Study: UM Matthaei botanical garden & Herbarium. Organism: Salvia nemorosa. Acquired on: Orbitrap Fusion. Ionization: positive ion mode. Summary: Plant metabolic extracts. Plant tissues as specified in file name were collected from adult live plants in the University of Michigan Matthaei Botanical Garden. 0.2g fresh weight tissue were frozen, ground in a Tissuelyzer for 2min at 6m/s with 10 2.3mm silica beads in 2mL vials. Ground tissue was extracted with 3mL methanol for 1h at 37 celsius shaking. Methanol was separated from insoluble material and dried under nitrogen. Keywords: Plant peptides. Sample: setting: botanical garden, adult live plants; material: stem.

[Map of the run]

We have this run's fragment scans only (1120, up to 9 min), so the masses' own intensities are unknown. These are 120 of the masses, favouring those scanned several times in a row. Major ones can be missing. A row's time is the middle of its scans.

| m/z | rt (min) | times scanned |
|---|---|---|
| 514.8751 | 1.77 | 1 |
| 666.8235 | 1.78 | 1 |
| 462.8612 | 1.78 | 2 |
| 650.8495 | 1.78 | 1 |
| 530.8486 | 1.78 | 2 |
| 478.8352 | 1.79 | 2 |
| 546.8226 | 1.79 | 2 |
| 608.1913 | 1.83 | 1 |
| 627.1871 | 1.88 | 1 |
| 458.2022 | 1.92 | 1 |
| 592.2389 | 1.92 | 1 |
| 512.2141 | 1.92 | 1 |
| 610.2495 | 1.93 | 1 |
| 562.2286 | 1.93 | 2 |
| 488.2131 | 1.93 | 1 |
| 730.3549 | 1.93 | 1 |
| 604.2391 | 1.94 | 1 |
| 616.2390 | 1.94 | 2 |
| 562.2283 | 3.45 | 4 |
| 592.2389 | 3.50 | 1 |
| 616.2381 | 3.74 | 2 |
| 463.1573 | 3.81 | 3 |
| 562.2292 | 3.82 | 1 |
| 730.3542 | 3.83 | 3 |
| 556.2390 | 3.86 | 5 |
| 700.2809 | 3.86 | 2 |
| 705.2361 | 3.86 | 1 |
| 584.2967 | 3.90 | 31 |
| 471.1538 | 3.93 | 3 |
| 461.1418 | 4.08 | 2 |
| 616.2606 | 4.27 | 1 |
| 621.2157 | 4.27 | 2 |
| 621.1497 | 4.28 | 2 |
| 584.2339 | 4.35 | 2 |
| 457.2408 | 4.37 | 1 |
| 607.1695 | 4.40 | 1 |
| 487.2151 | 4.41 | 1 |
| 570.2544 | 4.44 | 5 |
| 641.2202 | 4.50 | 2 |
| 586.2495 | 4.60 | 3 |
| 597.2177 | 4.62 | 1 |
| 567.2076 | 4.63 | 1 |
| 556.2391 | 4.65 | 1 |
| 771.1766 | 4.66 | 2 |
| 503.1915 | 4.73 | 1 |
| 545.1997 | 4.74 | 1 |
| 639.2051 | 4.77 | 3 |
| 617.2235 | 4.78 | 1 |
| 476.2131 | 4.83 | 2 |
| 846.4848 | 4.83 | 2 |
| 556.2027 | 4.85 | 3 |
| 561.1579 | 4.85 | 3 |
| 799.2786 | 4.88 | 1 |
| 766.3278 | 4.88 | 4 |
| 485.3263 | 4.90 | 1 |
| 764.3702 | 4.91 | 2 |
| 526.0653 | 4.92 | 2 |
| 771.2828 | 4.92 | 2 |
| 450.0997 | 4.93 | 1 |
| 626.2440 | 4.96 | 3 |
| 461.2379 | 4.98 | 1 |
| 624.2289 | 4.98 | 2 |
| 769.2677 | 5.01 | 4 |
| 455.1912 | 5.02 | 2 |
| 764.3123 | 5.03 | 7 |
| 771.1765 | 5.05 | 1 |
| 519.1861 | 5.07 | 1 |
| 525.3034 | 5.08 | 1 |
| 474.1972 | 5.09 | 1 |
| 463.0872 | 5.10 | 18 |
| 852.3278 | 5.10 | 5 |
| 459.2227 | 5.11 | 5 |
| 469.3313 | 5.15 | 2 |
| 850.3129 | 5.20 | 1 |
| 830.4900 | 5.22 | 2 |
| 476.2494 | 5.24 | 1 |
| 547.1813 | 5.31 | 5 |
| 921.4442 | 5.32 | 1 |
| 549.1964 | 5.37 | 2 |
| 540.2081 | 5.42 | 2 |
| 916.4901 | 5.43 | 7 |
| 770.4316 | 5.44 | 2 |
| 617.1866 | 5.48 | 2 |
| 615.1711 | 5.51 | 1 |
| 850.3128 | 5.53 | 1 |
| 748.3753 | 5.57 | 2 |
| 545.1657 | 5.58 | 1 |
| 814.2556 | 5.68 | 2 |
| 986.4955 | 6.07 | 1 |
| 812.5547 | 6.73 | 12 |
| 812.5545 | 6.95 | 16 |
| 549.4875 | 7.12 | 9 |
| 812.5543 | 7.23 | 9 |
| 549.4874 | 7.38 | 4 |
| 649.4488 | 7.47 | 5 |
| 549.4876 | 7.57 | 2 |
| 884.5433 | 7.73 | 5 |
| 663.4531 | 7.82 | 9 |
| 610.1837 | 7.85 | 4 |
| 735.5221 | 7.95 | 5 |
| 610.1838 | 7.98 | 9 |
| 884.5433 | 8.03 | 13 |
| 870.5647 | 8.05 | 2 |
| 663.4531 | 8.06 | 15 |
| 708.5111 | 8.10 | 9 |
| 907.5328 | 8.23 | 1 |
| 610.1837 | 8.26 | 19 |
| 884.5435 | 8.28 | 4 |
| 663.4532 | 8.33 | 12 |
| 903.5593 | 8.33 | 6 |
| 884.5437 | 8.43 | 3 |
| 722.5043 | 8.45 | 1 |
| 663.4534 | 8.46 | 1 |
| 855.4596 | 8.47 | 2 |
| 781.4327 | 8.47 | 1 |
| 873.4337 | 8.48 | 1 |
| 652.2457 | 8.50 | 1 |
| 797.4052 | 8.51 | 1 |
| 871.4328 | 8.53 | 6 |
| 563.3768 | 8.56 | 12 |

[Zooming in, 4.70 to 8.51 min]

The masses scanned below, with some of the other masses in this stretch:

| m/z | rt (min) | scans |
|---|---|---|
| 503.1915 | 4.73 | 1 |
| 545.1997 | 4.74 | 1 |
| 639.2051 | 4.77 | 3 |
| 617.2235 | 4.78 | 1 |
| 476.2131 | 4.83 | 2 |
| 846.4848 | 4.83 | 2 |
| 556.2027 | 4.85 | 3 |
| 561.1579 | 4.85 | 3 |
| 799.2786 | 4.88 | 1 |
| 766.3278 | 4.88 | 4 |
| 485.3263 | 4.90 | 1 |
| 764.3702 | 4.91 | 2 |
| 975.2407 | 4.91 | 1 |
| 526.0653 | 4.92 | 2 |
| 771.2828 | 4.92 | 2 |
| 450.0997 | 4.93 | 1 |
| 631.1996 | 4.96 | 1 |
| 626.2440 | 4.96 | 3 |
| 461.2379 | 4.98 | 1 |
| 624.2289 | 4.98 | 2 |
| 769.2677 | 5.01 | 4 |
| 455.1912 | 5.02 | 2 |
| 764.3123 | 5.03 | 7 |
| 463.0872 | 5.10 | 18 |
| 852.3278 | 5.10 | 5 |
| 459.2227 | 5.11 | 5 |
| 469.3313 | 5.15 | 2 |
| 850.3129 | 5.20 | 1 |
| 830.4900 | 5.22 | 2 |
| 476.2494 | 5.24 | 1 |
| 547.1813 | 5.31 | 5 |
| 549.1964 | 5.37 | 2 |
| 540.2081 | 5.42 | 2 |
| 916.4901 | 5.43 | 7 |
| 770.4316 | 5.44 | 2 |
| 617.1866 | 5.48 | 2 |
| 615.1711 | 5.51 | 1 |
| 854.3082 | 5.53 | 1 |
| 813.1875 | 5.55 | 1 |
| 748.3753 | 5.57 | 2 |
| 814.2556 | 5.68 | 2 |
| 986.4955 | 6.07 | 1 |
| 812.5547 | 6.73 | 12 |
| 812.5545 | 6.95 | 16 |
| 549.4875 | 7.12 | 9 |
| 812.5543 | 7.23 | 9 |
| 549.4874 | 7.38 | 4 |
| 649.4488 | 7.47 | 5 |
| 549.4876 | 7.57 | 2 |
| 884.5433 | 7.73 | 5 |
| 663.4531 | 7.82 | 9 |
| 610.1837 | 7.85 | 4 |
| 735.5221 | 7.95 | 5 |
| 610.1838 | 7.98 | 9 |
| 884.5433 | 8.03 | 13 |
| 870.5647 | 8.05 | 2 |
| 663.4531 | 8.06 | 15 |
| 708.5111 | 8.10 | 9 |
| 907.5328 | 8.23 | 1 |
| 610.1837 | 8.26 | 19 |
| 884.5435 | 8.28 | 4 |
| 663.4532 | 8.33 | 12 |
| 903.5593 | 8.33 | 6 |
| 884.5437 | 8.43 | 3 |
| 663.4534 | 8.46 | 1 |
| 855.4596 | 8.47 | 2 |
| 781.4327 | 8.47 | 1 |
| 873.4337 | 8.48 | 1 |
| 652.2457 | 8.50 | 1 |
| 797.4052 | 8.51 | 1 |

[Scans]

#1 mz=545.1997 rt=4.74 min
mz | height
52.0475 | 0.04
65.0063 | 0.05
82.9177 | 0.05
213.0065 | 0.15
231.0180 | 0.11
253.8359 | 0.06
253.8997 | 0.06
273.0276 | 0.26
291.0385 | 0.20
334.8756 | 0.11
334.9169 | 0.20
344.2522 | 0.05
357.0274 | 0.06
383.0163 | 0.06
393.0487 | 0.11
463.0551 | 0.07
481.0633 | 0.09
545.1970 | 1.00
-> Tentative composition C26H34NaO11+. This scan alone may not settle the call.

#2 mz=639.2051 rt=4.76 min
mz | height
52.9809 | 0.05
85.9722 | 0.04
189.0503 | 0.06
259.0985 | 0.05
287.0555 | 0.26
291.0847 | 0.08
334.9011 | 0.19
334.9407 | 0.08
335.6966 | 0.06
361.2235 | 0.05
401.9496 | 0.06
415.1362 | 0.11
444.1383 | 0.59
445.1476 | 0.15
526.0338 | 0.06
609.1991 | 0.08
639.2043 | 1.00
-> Tentative composition C31H36NaO13+. (p = 0.81).
Fragment ions: 639.2043 C31H36NaO13+ precursor; 444.1383 C21H25NaO9+•; 415.1362 C20H24NaO8+; 291.0847 C13H16NaO6+; 287.0555 C15H11O6+

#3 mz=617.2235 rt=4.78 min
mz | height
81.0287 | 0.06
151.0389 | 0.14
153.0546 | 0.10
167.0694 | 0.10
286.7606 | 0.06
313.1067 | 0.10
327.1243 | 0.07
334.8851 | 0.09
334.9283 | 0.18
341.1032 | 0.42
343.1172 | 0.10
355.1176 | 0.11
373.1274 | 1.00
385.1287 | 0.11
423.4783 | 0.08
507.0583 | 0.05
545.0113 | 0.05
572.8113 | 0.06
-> Tentative composition C31H37O13+. (p = 0.76).
Fragment ions: 385.1287 C21H21O7+; 373.1274 C20H21O7+; 355.1176 C20H19O6+; 343.1172 C19H19O6+; 341.1032 C19H17O6+; 327.1243 C19H19O5+; 313.1067 C18H17O5+; 153.0546 C8H9O3+; 151.0389 C8H7O3+

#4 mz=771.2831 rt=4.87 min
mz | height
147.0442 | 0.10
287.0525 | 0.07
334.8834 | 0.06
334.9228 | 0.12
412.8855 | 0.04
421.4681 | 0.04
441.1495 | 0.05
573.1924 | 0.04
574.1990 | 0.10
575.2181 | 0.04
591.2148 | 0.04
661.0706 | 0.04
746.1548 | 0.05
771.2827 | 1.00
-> Composition C37H48NaO16+; not identified further. This scan alone may not settle the call.

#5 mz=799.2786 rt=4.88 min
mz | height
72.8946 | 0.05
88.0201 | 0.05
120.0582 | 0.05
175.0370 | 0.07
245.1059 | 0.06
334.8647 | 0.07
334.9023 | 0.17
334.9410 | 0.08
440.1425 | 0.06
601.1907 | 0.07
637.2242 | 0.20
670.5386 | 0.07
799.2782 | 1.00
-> Composition C38H48NaO17+; not identified further. This scan alone may not settle the call.

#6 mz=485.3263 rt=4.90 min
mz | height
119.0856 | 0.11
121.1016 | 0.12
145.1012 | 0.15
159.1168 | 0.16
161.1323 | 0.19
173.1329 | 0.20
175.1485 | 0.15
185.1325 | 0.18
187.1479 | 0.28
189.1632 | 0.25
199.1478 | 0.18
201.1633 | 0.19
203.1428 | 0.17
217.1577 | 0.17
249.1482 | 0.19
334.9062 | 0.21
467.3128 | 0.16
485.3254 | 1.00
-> C30H45O5+; most likely C30H44O5 as [M+H]+. No structure assigned. (p = 0.72).
Fragment ions: 485.3254 C30H45O5+ precursor; 249.1482 C15H21O3+; 203.1428 C14H19O+; 201.1633 C15H21+; 199.1478 C15H19+; 189.1632 C14H21+; 187.1479 C14H19+; 185.1325 C14H17+; 175.1485 C13H19+; 173.1329 C13H17+; 161.1323 C12H17+; 159.1168 C12H15+; 145.1012 C11H13+; 121.1016 C9H13+; 119.0856 C9H11+

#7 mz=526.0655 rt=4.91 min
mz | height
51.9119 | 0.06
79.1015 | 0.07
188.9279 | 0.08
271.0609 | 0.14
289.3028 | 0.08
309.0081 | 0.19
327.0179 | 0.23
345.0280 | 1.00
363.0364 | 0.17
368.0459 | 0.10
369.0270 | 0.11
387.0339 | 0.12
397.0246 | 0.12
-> Formula candidates: C21H20NO13S+ 0.15. Neutral losses: C5H7NO3 to 397.0246.

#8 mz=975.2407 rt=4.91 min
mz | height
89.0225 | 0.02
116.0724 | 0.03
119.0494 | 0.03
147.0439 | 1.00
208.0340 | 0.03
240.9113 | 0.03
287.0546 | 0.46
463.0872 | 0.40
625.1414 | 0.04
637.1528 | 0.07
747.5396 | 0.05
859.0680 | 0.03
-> Tentative composition C44H47O25+. (p = 0.79). Likely class: Flavonoids.
Fragment ions: 637.1528 C32H29O14+; 463.0872 C21H19O12+; 287.0546 C15H11O6+; 147.0439 C9H7O2+
Chance of each structure: O=C(O)CC(=O)OCC1OC(Oc2cc(=O)cc3oc(-c4ccc(O)c(O)c4)c(OC4OC(COC(=O)C=Cc5ccc(O)cc5)C(O)C(O)C4OC4OCC(O)C(O)C4O)cc2-3)C(O)C(O)C1O as [M+H]+ 0.22; O=C(O)CC(=O)OCC1OC(Oc2cc(O)cc3[o+]c(-c4ccc(O)c(O)c4)c(OC4OC(COC(=O)C=Cc5ccc(O)cc5)C(O)C(O)C4OC4OCC(O)C(O)C4O)cc23)C(O)C(O)C1O as [M]+ 0.07; none of these 0.71

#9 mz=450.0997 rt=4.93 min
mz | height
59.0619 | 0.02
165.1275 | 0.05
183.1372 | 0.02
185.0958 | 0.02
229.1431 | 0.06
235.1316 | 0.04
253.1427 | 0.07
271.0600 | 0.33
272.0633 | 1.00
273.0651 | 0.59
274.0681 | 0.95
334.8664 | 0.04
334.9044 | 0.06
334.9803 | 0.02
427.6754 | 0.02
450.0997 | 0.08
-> Formula candidates: C16H24N3O8S2+ 0.21. Neutral losses: C6H8O6 to 274.0681.

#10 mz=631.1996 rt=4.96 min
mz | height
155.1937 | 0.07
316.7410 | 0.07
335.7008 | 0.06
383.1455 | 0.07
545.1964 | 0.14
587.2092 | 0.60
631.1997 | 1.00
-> C29H36NaO14+; most likely C29H36O14 as [M+Na]+. No structure assigned. This scan alone may not settle the call. (p = 0.89).
Fragment ions: 631.1997 C29H36NaO14+ precursor; 587.2092 C28H36NaO12+ (loss of CO2); 383.1455 C20H24NaO6+

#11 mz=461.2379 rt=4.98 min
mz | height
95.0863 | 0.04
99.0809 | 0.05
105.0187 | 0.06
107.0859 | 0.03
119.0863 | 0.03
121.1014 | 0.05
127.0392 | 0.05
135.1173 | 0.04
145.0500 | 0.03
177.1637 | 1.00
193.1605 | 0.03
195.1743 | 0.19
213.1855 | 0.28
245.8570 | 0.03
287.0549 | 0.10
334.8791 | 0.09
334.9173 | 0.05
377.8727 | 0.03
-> C22H37O10+; most likely C22H36O10 as [M+H]+. No structure assigned. (p = 0.73).
Fragment ions: 213.1855 C13H25O2+; 195.1743 C13H23O+; 177.1637 C13H21+; 127.0392 C6H7O3+; 121.1014 C9H13+; 105.0187 C3H5O4+; 99.0809 C6H11O+

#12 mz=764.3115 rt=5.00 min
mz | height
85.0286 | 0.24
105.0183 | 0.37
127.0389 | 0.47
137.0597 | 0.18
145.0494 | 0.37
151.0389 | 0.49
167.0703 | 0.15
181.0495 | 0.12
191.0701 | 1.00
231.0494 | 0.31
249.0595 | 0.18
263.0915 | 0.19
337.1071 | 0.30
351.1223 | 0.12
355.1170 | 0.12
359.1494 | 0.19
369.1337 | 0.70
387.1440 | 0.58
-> [M+NH4]+ of C37H46O16; a weak lead is COc1cc(C2OC(c3cc(OC)c(OC(CO)C(O)c4ccc(OC5OC(CO)C(O)C(O)C5O)c(OC)c4)c(OC)c3)C3COCC23)ccc1O or something close to it. (p = 0.52). Likely class: Lignan glycosides. This scan alone may not settle the call.
Fragment ions: 387.1440 C21H23O7+; 369.1337 C21H21O6+; 359.1494 C20H23O6+; 355.1170 C20H19O6+; 351.1223 C21H19O5+; 337.1071 C20H17O5+; 263.0915 C14H15O5+; 249.0595 C9H13O8+; 231.0494 C9H11O7+; 191.0701 C11H11O3+; 181.0495 C9H9O4+; 167.0703 C9H11O3+; 151.0389 C8H7O3+; 145.0494 C6H9O4+; 137.0597 C8H9O2+; 127.0389 C6H7O3+; 105.0183 C3H5O4+; 85.0286 C4H5O2+

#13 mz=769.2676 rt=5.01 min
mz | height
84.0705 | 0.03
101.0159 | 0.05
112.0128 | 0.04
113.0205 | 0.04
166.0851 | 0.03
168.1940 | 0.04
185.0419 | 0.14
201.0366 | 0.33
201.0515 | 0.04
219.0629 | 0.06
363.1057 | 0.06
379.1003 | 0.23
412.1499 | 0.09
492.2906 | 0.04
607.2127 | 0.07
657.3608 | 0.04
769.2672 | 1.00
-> Appears at about the same time as scan 12, and together they fit one molecule, C37H46O16, as [M+NH4]+ there and [M+Na]+ here. [M+Na]+ of C37H46O16; a weak lead is COc1cc(C2OC(c3cc(OC)c(OC(CO)C(O)c4ccc(OC5OC(CO)C(O)C(O)C5O)c(OC)c4)c(OC)c3)C3COCC23)ccc1O or something close to it. This scan alone may not settle the call. (p = 0.51).
Fragment ions: 769.2672 C37H46NaO16+ precursor; 607.2127 C31H36NaO11+; 379.1003 C16H20NaO9+; 363.1057 C16H20NaO8+; 219.0629 C10H12NaO4+; 201.0515 C10H10NaO3+; 201.0366 C6H10NaO6+; 185.0419 C6H10NaO5+; 113.0205 C3H6NaO3+

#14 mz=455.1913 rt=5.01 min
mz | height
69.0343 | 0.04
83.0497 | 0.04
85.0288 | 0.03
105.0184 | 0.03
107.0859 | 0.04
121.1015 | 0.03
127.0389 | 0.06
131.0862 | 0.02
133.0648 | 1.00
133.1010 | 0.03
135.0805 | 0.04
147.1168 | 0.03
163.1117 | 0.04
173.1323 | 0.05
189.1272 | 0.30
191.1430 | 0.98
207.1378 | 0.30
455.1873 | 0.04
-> Tentative composition C22H31O10+. (p = 0.51).
Fragment ions: 455.1873 C22H31O10+ precursor; 207.1378 C13H19O2+; 191.1430 C13H19O+; 189.1272 C13H17O+; 173.1323 C13H17+; 133.0648 C9H9O+; 127.0389 C6H7O3+; 107.0859 C8H11+; 83.0497 C5H7O+; 69.0343 C4H5O+

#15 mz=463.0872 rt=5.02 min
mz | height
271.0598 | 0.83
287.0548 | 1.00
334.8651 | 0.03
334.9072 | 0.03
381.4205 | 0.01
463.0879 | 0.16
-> Composition C21H19O12+; not identified further. (p = 1.00). Likely class: Flavonoids.
Fragment ions: 463.0879 C21H19O12+ precursor; 287.0548 C15H11O6+; 271.0598 C15H11O5+
Chance of each structure for C21H18O12 [M+H]+: Scutellarein-7-glucuronide, O=C(O)C1OC(Oc2cc3oc(-c4ccc(O)cc4)cc(=O)c3c(O)c2O)C(O)C(O)C1O 0.16; O=C(O)C1OC(Oc2cc(O)c3c(=O)cc(-c4cccc(O)c4O)oc3c2)C(O)C(O)C1O 0.05; O=C(O)C1OC(Oc2c(-c3ccc(O)c(O)c3)oc3cccc(O)c3c2=O)C(O)C(O)C1O 0.04; none of these 0.75

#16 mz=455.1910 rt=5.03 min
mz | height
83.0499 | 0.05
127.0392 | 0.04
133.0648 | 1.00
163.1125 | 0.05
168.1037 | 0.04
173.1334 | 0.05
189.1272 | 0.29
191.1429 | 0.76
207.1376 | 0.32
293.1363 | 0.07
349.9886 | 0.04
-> Tentative composition C22H31O10+. (p = 0.51).
Fragment ions: 207.1376 C13H19O2+; 191.1429 C13H19O+; 189.1272 C13H17O+; 173.1334 C13H17+; 163.1125 C11H15O+; 133.0648 C9H9O+; 127.0392 C6H7O3+; 83.0499 C5H7O+

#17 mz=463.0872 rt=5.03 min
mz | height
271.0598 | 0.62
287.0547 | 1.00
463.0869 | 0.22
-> Composition C21H19O12+; not identified further. (p = 1.00). Likely class: Flavonoids.
Fragment ions: 463.0869 C21H19O12+ precursor; 287.0547 C15H11O6+; 271.0598 C15H11O5+
Chance of each structure for C21H18O12 [M+H]+: Scutellarein-7-glucuronide, O=C(O)C1OC(Oc2cc3oc(-c4ccc(O)cc4)cc(=O)c3c(O)c2O)C(O)C(O)C1O 0.16; O=C(O)C1OC(Oc2cc(O)c3c(=O)cc(-c4cccc(O)c4O)oc3c2)C(O)C(O)C1O 0.05; O=C(O)C1OC(Oc2c(-c3ccc(O)c(O)c3)oc3cccc(O)c3c2=O)C(O)C(O)C1O 0.04; O=C(O)C1OC(OOc2cc3oc(-c4ccccc4)cc(=O)c3c(O)c2O)C(O)C(O)C1O 0.04; O=C(O)C1OC(O)(Oc2cc3oc(-c4ccccc4)cc(=O)c3c(O)c2O)C(O)C(O)C1O 0.03; none of these 0.68

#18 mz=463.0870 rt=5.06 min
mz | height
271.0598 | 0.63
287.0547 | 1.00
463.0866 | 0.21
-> Composition C21H19O12+; not identified further. (p = 1.00). Likely class: Flavonoids.
Fragment ions: 463.0866 C21H19O12+ precursor; 287.0547 C15H11O6+; 271.0598 C15H11O5+
Chance of each structure for C21H18O12 [M+H]+: Scutellarein-7-glucuronide, O=C(O)C1OC(Oc2cc3oc(-c4ccc(O)cc4)cc(=O)c3c(O)c2O)C(O)C(O)C1O 0.16; O=C(O)C1OC(Oc2cc(O)c3c(=O)cc(-c4cccc(O)c4O)oc3c2)C(O)C(O)C1O 0.05; O=C(O)C1OC(Oc2c(-c3ccc(O)c(O)c3)oc3cccc(O)c3c2=O)C(O)C(O)C1O 0.04; O=C(O)C1OC(OOc2cc3oc(-c4ccccc4)cc(=O)c3c(O)c2O)C(O)C(O)C1O 0.04; O=C(O)C1OC(O)(Oc2cc3oc(-c4ccccc4)cc(=O)c3c(O)c2O)C(O)C(O)C1O 0.03; none of these 0.68

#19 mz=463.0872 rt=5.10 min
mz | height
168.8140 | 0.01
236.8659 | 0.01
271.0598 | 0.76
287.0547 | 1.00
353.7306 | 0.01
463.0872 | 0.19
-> Composition C21H19O12+; not identified further. (p = 0.99). Likely class: Flavonoids.
Fragment ions: 463.0872 C21H19O12+ precursor; 287.0547 C15H11O6+; 271.0598 C15H11O5+

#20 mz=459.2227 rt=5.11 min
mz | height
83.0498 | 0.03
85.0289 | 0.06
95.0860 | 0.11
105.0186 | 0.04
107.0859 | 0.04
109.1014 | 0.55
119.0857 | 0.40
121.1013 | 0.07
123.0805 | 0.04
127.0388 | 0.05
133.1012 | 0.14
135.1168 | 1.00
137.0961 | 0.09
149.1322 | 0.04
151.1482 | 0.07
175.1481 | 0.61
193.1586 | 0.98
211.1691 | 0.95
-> [M+H]+ of C22H34O10; a weak lead is CC1=CC(=O)CC(C)(C)C1CCC(C)OC1OC(COC(=O)CC(=O)O)C(O)C(O)C1O or something close to it. (p = 0.70). Likely class: Fatty Acyls.
Fragment ions: 211.1691 C13H23O2+; 193.1586 C13H21O+; 175.1481 C13H19+; 151.1482 C11H19+; 137.0961 C9H13O+; 135.1168 C10H15+; 133.1012 C10H13+; 127.0388 C6H7O3+; 123.0805 C8H11O+; 121.1013 C9H13+; 119.0857 C9H11+; 109.1014 C8H13+; 107.0859 C8H11+; 95.0860 C7H11+; 85.0289 C4H5O2+

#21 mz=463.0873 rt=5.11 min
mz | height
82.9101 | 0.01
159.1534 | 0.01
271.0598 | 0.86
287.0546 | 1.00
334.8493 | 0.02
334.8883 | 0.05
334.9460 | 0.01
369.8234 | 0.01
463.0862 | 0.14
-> Composition C21H19O12+; not identified further. (p = 1.00). Likely class: Flavonoids.
Fragment ions: 463.0862 C21H19O12+ precursor; 287.0546 C15H11O6+; 271.0598 C15H11O5+

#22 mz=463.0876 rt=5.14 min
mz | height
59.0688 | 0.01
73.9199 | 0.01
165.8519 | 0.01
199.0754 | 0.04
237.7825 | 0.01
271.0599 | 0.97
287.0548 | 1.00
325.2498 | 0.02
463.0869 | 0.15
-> Composition C21H19O12+; not identified further. (p = 0.99). Likely class: Flavonoids.
Fragment ions: 463.0869 C21H19O12+ precursor; 287.0548 C15H11O6+; 271.0599 C15H11O5+
Chance of each structure for C21H18O12 [M+H]+: Scutellarein-7-glucuronide, O=C(O)C1OC(Oc2cc3oc(-c4ccc(O)cc4)cc(=O)c3c(O)c2O)C(O)C(O)C1O 0.16; O=C(O)C1OC(Oc2c(-c3ccc(O)c(O)c3)oc3cccc(O)c3c2=O)C(O)C(O)C1O 0.04; O=C(O)C1OC(O)(Oc2cc3oc(-c4ccccc4)cc(=O)c3c(O)c2O)C(O)C(O)C1O 0.04; O=C(O)C1OC(Oc2cc(O)c3c(=O)cc(-c4cccc(O)c4O)oc3c2)C(O)C(O)C1O 0.03; none of these 0.73

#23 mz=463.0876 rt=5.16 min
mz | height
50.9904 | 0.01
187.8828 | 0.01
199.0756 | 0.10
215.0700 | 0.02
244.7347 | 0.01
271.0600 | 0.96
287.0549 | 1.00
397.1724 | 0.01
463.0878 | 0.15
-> Composition C21H19O12+; not identified further. (p = 0.99). Likely class: Flavonoids.
Fragment ions: 463.0878 C21H19O12+ precursor; 287.0549 C15H11O6+; 271.0600 C15H11O5+; 199.0756 C13H11O2+
Chance of each structure for C21H18O12 [M+H]+: Scutellarein-7-glucuronide, O=C(O)C1OC(Oc2cc3oc(-c4ccc(O)cc4)cc(=O)c3c(O)c2O)C(O)C(O)C1O 0.16; O=C(O)C1OC(Oc2c(-c3ccc(O)c(O)c3)oc3cccc(O)c3c2=O)C(O)C(O)C1O 0.04; O=C(O)C1OC(O)(Oc2cc3oc(-c4ccccc4)cc(=O)c3c(O)c2O)C(O)C(O)C1O 0.04; O=C(O)C1OC(Oc2cc(O)c3c(=O)cc(-c4cccc(O)c4O)oc3c2)C(O)C(O)C1O 0.03; none of these 0.73

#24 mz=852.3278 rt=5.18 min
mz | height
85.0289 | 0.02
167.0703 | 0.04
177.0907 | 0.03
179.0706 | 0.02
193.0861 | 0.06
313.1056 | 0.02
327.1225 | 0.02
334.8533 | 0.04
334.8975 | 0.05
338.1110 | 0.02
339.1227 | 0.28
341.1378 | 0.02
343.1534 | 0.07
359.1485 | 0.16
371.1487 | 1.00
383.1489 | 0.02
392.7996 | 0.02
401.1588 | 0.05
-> C40H54NO19+; most likely C40H50O19 as [M+NH4]+. No structure assigned. (p = 0.86).
Fragment ions: 401.1588 C22H25O7+; 371.1487 C21H23O6+; 359.1485 C20H23O6+; 343.1534 C20H23O5+; 339.1227 C20H19O5+; 193.0861 C11H13O3+; 167.0703 C9H11O3+

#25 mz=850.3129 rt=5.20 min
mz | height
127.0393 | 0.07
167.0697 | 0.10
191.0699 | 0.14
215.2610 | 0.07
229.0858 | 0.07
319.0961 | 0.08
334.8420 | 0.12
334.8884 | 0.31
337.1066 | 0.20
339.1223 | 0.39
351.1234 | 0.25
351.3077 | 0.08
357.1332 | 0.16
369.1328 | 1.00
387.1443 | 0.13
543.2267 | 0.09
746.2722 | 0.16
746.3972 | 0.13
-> Tentative composition C40H52NO19+. (p = 0.72).
Fragment ions: 543.2267 C22H39O15+; 387.1443 C21H23O7+; 369.1328 C21H21O6+; 357.1332 C20H21O6+; 351.1234 C21H19O5+; 339.1223 C20H19O5+; 337.1066 C20H17O5+; 319.0961 C20H15O4+; 229.0858 C14H13O3+; 191.0699 C11H11O3+; 167.0697 C9H11O3+; 127.0393 C6H7O3+

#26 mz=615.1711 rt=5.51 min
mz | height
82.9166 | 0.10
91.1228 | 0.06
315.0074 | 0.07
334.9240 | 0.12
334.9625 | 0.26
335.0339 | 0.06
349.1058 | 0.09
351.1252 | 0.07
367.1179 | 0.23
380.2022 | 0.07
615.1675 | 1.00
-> Tentative composition C28H32NaO14+. This scan alone may not settle the call.

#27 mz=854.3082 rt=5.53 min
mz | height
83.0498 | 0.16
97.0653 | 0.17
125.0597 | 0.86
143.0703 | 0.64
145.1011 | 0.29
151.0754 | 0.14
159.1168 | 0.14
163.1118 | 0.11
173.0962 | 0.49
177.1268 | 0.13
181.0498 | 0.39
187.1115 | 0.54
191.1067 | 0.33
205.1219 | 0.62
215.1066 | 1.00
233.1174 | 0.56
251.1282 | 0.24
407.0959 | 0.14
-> Composition C39H52NO20+; not identified further. (p = 0.93). Likely class: Organooxygen compounds. This scan alone may not settle the call.
Fragment ions: 407.0959 C19H19O10+; 251.1282 C14H19O4+; 233.1174 C14H17O3+; 215.1066 C14H15O2+; 205.1219 C13H17O2+; 191.1067 C12H15O2+; 187.1115 C13H15O+; 181.0498 C9H9O4+; 177.1268 C12H17O+; 173.0962 C12H13O+; 163.1118 C11H15O+; 159.1168 C12H15+; 151.0754 C9H11O2+; 145.1011 C11H13+; 143.0703 C7H11O3+; 125.0597 C7H9O2+; 97.0653 C6H9O+; 83.0498 C5H7O+

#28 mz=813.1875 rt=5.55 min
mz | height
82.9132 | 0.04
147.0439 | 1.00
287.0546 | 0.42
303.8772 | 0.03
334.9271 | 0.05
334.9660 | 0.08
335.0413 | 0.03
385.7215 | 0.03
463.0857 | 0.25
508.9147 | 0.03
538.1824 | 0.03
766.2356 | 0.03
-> C38H37O20+; most likely C38H36O20 as [M+H]+. No structure assigned. (p = 0.87). Likely class: Flavonoids.
Fragment ions: 463.0857 C21H19O12+; 287.0546 C15H11O6+; 147.0439 C9H7O2+

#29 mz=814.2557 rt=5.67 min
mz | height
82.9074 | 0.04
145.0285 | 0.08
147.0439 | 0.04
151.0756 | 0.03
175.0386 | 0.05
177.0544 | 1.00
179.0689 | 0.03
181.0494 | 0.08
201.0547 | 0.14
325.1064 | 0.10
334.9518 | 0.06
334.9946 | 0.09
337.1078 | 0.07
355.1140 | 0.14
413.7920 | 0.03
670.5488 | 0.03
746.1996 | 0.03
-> Tentative composition C39H44NO18+. (p = 0.51).
Fragment ions: 337.1078 C20H17O5+; 325.1064 C19H17O5+; 201.0547 C12H9O3+; 181.0494 C9H9O4+; 177.0544 C10H9O3+; 175.0386 C10H7O3+; 147.0439 C9H7O2+; 145.0285 C9H5O2+

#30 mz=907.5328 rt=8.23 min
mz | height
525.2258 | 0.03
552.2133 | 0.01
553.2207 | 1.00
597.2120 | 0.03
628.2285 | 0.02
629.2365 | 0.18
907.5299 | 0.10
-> Tentative composition C55H72N4NaO6+. (p = 0.63).
Fragment ions: 907.5299 C55H72N4NaO6+ precursor; 629.2365 C35H34N4NaO6+; 553.2207 C33H30N4NaO3+

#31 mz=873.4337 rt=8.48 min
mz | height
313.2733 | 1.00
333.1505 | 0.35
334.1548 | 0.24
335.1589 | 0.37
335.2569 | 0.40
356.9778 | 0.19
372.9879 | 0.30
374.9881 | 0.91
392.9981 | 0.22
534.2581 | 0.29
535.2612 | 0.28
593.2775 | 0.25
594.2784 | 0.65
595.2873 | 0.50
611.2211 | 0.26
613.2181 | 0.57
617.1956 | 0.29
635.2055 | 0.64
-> Unknown.

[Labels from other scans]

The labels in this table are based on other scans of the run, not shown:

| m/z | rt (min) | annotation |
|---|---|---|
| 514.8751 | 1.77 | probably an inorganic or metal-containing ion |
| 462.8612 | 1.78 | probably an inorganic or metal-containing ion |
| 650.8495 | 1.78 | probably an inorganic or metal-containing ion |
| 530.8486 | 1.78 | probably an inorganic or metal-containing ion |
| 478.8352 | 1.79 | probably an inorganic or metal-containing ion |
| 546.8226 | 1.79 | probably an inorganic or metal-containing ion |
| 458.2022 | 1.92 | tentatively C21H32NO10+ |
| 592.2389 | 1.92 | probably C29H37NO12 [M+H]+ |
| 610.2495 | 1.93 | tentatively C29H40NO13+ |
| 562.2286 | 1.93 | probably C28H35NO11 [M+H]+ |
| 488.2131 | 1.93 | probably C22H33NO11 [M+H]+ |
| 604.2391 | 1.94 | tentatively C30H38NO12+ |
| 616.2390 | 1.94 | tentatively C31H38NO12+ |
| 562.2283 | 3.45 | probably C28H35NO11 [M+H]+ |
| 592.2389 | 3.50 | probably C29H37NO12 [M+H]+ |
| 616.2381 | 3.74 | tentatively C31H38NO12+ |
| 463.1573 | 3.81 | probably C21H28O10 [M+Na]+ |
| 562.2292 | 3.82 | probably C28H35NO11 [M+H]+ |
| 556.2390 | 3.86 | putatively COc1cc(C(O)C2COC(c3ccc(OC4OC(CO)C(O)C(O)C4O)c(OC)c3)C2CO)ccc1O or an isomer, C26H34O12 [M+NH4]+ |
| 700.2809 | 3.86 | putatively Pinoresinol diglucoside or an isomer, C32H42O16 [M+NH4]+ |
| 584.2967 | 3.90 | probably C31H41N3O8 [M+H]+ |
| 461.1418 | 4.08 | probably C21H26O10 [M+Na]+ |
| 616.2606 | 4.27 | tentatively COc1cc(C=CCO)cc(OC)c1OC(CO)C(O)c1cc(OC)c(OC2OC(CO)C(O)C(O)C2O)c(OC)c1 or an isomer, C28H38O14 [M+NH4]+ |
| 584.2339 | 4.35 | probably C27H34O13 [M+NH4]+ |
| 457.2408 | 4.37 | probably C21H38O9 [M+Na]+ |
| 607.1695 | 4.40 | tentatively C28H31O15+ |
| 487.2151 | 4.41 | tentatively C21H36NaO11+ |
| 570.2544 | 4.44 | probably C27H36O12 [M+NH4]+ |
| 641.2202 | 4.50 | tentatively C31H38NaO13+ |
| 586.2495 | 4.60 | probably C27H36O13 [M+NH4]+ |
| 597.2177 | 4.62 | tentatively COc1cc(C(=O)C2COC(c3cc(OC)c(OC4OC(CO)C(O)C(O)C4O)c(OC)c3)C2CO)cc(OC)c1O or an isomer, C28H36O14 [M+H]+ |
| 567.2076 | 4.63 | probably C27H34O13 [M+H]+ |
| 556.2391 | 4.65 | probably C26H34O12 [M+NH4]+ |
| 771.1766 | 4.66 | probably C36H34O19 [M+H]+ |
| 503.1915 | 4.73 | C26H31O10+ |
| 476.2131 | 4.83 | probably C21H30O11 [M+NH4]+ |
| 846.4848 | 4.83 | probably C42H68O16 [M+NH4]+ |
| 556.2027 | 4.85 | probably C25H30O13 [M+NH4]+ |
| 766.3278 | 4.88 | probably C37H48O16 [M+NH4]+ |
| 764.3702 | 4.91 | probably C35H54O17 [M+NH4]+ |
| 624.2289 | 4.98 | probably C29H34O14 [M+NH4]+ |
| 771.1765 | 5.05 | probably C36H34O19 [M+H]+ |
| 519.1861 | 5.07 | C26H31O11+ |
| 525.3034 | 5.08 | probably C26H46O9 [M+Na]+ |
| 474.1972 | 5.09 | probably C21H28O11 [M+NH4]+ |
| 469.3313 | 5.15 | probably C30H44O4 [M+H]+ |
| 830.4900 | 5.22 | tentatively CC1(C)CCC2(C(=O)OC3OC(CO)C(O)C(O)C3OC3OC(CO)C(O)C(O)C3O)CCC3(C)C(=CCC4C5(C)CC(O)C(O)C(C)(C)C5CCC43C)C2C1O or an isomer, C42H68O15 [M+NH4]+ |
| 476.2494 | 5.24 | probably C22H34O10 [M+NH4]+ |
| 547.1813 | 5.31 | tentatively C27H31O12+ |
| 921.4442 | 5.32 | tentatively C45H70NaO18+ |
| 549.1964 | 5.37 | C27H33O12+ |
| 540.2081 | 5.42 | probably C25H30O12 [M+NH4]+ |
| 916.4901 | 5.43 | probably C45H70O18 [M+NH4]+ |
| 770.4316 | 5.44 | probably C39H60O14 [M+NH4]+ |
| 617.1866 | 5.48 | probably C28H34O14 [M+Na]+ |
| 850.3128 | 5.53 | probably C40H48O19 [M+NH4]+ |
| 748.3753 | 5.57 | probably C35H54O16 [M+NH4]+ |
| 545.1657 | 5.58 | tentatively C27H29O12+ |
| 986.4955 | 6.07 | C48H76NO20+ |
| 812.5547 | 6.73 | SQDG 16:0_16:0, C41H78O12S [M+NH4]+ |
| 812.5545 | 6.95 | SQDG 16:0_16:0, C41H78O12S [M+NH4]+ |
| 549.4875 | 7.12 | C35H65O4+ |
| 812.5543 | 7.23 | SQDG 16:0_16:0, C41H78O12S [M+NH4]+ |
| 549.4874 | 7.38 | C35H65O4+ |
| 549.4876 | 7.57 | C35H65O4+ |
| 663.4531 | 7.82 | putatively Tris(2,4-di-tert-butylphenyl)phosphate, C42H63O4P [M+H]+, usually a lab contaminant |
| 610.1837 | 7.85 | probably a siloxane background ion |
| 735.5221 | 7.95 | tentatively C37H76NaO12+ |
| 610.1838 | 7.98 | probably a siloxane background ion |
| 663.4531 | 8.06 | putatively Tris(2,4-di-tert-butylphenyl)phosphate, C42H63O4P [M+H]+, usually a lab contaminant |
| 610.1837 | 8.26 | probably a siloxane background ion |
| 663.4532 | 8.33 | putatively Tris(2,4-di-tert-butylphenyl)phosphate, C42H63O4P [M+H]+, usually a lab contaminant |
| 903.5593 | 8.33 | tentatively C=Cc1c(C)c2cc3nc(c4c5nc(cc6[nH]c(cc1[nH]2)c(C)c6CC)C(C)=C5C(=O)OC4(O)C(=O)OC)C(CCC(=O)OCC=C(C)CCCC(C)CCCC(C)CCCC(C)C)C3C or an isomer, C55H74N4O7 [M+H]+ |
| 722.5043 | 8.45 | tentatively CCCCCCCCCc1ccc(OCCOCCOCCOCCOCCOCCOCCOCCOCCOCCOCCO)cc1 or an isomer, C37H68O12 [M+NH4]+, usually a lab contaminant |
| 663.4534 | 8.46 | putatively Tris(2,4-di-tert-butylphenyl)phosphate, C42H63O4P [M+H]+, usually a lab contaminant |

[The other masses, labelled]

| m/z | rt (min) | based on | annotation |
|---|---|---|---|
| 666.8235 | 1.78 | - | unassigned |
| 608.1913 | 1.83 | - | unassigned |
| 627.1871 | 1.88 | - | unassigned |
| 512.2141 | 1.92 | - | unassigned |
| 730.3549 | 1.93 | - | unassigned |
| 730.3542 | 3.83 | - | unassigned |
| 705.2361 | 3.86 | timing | probably [M+Na]+ of the molecule that gives 700.2809 (putatively Pinoresinol diglucoside or an isomer) |
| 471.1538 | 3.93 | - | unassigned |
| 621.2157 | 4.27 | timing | probably [M+Na]+ of the molecule that gives 616.2606 (C28H38O14) |
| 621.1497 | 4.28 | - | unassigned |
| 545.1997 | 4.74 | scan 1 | tentatively C26H34NaO11+ |
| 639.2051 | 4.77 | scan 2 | tentatively C31H36NaO13+ |
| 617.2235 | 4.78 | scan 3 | tentatively C31H37O13+ |
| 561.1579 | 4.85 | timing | probably [M+Na]+ of the molecule that gives 556.2027 (C25H30O13) |
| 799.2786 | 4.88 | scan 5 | probably C38H48NaO17+ |
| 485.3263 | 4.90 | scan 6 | probably C30H44O5 [M+H]+ |
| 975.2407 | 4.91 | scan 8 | tentatively C44H47O25+ |
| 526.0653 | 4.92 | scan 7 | unassigned |
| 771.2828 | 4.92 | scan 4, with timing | probably [M+Na]+ of the molecule that gives 766.3278 (C37H48O16) |
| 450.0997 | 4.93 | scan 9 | unassigned |
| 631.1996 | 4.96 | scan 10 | probably C29H36O14 [M+Na]+ |
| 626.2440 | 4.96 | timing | probably [M+NH4]+ of the molecule that gives 631.1996 (C29H36O14) |
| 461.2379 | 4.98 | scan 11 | probably C22H36O10 [M+H]+ |
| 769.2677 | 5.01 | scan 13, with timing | probably [M+Na]+ of the molecule that gives 764.3123 (C37H46O16) |
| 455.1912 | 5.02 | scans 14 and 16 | tentatively C22H31O10+ |
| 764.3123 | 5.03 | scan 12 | tentatively COc1cc(C2OC(c3cc(OC)c(OC(CO)C(O)c4ccc(OC5OC(CO)C(O)C(O)C5O)c(OC)c4)c(OC)c3)C3COCC23)ccc1O or an isomer, C37H46O16 [M+NH4]+ |
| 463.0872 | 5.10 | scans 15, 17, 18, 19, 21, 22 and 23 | C21H19O12+ |
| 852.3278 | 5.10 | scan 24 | probably C40H50O19 [M+NH4]+ |
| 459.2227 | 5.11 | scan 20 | tentatively CC1=CC(=O)CC(C)(C)C1CCC(C)OC1OC(COC(=O)CC(=O)O)C(O)C(O)C1O or an isomer, C22H34O10 [M+H]+ |
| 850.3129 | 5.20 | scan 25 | tentatively C40H52NO19+ |
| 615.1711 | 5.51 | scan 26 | tentatively C28H32NaO14+ |
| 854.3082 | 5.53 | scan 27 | probably C39H52NO20+ |
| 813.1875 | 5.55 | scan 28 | probably C38H36O20 [M+H]+ |
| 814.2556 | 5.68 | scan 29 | tentatively C39H44NO18+ |
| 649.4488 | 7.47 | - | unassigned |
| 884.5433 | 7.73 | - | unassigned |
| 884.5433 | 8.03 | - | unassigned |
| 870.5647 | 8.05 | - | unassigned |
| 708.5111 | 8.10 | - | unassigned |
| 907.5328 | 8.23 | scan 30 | tentatively C55H72N4NaO6+ |
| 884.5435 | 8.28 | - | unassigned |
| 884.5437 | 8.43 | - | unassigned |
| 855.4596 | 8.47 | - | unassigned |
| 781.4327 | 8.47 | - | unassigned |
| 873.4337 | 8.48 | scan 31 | unassigned |
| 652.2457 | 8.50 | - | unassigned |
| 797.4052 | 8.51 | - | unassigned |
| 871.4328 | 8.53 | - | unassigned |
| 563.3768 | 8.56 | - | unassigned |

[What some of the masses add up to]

- At 3.86 min, 2 masses probably come from one molecule, putatively Pinoresinol diglucoside or an isomer (C32H42O16): 700.2809 [M+NH4]+ and 705.2361 [M+Na]+.
- At 4.27 min, 2 masses probably come from one molecule, tentatively COc1cc(C=CCO)cc(OC)c1OC(CO)C(O)c1cc(OC)c(OC2OC(CO)C(O)C(O)C2O)c(OC)c1 or an isomer (C28H38O14): 616.2606 [M+NH4]+ and 621.2157 [M+Na]+.
- At 4.85 min, 2 masses probably come from one molecule, C25H30O13: 556.2027 [M+NH4]+ and 561.1579 [M+Na]+.
- At 4.88 min, 2 masses probably come from one molecule, C37H48O16: 766.3278 [M+NH4]+ and 771.2828 [M+Na]+.
- At 4.96 min, 2 masses probably come from one molecule, C29H36O14: 631.1996 [M+Na]+ and 626.2440 [M+NH4]+.
- At 5.03 min, 2 masses probably come from one molecule, tentatively COc1cc(C2OC(c3cc(OC)c(OC(CO)C(O)c4ccc(OC5OC(CO)C(O)C(O)C5O)c(OC)c4)c(OC)c3)C3COCC23)ccc1O or an isomer (C37H46O16): 764.3123 [M+NH4]+ and 769.2677 [M+Na]+.